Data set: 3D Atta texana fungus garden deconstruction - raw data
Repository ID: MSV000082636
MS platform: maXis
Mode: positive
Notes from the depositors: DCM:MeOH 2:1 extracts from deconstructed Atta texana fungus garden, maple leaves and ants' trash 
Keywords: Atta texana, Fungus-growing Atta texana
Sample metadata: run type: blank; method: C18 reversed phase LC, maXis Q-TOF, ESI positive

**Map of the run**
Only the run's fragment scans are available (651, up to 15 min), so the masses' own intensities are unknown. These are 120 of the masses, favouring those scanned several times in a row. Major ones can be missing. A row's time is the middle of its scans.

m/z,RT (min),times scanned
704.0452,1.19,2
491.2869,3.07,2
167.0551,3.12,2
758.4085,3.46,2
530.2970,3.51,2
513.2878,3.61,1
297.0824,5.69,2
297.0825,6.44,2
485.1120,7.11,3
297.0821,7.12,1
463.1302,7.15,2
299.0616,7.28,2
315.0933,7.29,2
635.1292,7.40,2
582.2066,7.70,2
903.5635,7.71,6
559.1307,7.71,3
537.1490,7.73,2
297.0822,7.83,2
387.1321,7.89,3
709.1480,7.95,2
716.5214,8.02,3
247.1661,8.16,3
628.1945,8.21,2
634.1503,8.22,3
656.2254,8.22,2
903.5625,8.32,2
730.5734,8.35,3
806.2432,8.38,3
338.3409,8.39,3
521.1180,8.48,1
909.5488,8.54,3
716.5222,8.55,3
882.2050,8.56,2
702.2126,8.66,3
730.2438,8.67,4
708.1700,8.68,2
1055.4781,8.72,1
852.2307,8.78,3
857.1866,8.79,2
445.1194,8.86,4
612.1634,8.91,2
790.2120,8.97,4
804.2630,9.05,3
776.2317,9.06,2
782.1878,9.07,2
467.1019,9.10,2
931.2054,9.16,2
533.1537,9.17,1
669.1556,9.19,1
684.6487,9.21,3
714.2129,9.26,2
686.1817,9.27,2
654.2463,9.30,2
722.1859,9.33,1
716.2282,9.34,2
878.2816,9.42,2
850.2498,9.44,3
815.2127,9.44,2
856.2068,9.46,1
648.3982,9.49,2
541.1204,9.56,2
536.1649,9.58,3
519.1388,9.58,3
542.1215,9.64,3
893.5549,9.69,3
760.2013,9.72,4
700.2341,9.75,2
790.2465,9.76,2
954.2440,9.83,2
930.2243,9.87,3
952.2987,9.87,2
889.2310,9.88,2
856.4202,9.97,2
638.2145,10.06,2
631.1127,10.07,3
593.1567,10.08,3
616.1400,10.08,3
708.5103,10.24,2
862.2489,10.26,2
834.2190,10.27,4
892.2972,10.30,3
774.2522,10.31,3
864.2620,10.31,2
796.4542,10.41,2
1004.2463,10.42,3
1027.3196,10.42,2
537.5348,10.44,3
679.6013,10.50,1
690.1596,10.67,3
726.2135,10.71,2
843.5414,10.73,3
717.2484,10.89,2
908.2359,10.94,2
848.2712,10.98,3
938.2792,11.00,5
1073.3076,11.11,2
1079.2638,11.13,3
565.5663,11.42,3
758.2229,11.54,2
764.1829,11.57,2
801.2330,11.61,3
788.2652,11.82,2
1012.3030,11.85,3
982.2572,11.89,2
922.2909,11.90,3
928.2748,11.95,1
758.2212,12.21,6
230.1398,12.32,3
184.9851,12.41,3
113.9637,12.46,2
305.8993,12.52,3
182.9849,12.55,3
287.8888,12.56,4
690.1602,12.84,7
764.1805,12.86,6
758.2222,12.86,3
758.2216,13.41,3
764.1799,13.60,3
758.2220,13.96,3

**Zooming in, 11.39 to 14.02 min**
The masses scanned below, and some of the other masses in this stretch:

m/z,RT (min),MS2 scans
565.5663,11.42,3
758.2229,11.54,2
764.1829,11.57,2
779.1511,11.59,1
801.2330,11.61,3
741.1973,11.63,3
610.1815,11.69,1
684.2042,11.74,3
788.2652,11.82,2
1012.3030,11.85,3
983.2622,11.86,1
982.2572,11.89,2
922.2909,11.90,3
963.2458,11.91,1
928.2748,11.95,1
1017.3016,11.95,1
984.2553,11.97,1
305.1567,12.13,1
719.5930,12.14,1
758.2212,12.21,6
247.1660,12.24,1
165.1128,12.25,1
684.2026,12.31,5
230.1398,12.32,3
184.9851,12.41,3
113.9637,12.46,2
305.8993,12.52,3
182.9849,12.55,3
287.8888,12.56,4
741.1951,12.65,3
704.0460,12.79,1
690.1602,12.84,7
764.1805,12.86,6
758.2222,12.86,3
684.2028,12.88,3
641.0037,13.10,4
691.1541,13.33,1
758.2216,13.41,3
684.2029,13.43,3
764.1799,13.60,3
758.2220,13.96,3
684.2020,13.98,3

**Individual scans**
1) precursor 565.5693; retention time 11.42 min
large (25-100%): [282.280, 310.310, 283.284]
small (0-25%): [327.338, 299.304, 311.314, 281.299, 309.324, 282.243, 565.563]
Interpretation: Likely N-[2-(hexadecanoylamino)ethyl]octadecanamide, CCCCCCCCCCCCCCCCCC(=O)NCCNC(=O)CCCCCCCCCCCCCCC or a close isomer (C36H72N2O2, [M+H]+). Confidence 0.73. Likely class: Fatty Acyls.
Peak formulas, by exact mass:
- 565.563 precursor
- 327.338 C20H43N2O+
- 310.310 C20H40NO+
- 299.304 C18H39N2O+
- 282.280 C18H36NO+
- 282.243 C17H32NO2+

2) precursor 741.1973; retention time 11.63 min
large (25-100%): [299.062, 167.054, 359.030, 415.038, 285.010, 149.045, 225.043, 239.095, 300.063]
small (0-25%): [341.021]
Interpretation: Reads as siloxane background ion. Confidence 0.95.

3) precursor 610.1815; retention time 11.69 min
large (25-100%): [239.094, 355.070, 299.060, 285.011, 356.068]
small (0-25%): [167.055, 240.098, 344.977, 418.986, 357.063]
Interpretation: Reads as siloxane background ion. A better scan would help confirm this. Confidence 0.93.

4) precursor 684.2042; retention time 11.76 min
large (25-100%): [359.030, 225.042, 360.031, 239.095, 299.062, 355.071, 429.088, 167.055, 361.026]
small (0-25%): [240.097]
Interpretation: Reads as siloxane background ion. Confidence 0.95.

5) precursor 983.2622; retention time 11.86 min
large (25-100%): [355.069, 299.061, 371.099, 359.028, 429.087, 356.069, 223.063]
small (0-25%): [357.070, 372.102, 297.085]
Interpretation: Reads as siloxane background ion. Confidence 0.95.

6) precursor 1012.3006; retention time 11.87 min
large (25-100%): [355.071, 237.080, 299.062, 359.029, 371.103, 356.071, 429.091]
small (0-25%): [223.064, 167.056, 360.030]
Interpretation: Reads as siloxane background ion. Confidence 0.95.

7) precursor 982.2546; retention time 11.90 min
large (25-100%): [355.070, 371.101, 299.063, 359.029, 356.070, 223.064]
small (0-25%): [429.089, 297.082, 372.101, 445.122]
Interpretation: Reads as siloxane background ion. Confidence 0.95.

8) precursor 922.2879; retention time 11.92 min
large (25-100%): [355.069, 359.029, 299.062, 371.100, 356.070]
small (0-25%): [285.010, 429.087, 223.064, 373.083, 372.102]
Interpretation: Reads as siloxane background ion. Confidence 0.95.

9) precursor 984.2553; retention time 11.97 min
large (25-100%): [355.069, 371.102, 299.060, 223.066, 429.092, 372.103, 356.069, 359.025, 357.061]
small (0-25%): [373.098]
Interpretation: Reads as siloxane background ion. Confidence 0.95.

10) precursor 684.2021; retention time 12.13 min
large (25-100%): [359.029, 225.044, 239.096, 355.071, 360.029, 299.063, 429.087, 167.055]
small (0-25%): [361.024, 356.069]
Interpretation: Reads as siloxane background ion. Confidence 0.95.

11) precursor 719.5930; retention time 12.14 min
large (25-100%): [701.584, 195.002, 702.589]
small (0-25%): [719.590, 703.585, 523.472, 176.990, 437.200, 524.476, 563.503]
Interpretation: Ion C46H80NaO4+, likely [M+Na]+ of C46H80O4; structure open. A better scan would help confirm this. Confidence 0.74.
Peak formulas, by exact mass:
- 719.590 precursor
- 701.584 C46H78NaO3+ loss of H2O
- 523.472 C33H63O4+ loss of C13H17Na

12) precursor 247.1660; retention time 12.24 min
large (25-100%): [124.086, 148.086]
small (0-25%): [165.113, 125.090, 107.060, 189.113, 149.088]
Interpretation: Tentative composition C12H19N6+. Confidence 0.74.
Peak formulas, by exact mass:
- 189.113 C10H13N4+ loss of C2H6N2
- 165.113 C8H13N4+ loss of C4H6N2
- 148.086 C8H10N3+ loss of C4H9N3
- 124.086 C6H10N3+ loss of C6H9N3
- 107.060 C6H7N2+ loss of C6H12N4

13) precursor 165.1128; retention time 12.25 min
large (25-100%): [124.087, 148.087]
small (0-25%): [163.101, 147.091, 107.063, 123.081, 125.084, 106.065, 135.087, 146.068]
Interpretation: Ion formula C8H13N4+; adduct and structure open. A better scan would help confirm this. Confidence 0.98.
Peak formulas, by exact mass:
- 148.087 C8H10N3+ loss of NH3
- 124.087 C6H10N3+ loss of C2H3N
- 106.065 C7H8N+ loss of CH5N3

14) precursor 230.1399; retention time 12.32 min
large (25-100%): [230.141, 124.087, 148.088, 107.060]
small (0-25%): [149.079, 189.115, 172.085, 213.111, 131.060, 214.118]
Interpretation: Ion formula C12H16N5+; adduct and structure open. Confidence 0.98. Likely class: Diazines. A better scan would help confirm this.
Peak formulas, by exact mass:
- 230.141 precursor
- 148.088 C8H10N3+ loss of C4H6N2
- 131.060 C8H7N2+ loss of C4H9N3
- 124.087 C6H10N3+ loss of C6H6N2
- 107.060 C6H7N2+ loss of C6H9N3

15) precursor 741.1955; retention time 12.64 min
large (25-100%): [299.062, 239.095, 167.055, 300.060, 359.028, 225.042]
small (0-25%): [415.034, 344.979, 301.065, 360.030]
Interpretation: Reads as siloxane background ion. Confidence 0.95.

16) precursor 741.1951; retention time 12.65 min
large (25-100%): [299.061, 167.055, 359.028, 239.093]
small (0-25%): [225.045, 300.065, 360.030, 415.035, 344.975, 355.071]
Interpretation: Reads as siloxane background ion. Confidence 0.95.

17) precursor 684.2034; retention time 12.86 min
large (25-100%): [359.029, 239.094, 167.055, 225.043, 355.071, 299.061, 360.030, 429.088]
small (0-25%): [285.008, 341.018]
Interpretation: Reads as siloxane background ion. Confidence 0.95.

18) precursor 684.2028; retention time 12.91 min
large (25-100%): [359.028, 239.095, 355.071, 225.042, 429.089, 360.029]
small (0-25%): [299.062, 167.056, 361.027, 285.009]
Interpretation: Reads as siloxane background ion. Confidence 0.95.

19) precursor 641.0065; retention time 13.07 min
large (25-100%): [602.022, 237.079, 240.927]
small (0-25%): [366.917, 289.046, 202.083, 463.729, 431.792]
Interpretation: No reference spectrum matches. Tentative formulas, best first: C22H20NaO17P2+ 0.32.

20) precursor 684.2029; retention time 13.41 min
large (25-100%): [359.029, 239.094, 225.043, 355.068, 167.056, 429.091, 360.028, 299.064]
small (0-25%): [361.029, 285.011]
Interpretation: Reads as siloxane background ion. Confidence 0.95.

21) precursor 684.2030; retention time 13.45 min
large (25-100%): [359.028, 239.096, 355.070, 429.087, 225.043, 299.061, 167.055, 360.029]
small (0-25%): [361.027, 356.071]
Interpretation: Reads as siloxane background ion. Confidence 0.95.

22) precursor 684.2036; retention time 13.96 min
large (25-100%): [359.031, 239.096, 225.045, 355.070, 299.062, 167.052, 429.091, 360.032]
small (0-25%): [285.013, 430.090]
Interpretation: Reads as siloxane background ion. Confidence 0.95.

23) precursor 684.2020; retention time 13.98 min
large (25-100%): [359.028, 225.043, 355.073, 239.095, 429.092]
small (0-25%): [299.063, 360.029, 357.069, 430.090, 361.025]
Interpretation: Reads as siloxane background ion. Confidence 0.95.

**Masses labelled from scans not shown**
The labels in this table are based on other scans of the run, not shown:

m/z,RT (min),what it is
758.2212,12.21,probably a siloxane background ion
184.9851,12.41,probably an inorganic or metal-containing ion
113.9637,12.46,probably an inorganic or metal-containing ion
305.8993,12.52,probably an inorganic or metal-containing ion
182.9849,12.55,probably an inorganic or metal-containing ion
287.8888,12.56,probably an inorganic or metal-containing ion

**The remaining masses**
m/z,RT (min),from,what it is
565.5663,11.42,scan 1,"likely N-[2-(hexadecanoylamino)ethyl]octadecanamide or an isomer, C36H72N2O2 [M+H]+, usually a lab contaminant"
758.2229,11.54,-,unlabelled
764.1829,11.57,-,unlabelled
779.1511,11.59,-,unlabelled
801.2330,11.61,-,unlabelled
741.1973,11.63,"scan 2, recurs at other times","probably a siloxane background ion (perhaps background, or a peak's tail)"
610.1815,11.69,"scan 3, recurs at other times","probably a siloxane background ion (perhaps background, or a peak's tail)"
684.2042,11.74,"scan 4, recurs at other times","probably a siloxane background ion (perhaps background, or a peak's tail)"
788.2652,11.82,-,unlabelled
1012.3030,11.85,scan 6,probably a siloxane background ion
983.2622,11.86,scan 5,probably a siloxane background ion
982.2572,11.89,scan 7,probably a siloxane background ion
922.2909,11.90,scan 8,probably a siloxane background ion
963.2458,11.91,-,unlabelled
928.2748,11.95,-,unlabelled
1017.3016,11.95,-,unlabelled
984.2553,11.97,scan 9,probably a siloxane background ion
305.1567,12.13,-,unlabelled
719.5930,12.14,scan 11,probably C46H80O4 [M+Na]+
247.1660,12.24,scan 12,tentatively C12H19N6+
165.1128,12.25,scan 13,probably C8H13N4+
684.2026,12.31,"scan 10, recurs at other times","probably a siloxane background ion (perhaps background, or a peak's tail)"
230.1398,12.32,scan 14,probably C12H16N5+
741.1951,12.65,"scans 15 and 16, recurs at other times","probably a siloxane background ion (perhaps background, or a peak's tail)"
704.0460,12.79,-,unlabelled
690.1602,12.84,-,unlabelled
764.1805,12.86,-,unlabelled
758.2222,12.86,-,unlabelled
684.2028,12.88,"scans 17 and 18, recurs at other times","probably a siloxane background ion (perhaps background, or a peak's tail)"
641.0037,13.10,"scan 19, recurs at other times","unlabelled (perhaps background, or a peak's tail)"
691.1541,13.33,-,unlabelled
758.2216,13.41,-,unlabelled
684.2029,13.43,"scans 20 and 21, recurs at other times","probably a siloxane background ion (perhaps background, or a peak's tail)"
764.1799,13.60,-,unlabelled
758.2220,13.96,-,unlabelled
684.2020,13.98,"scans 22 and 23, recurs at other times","probably a siloxane background ion (perhaps background, or a peak's tail)"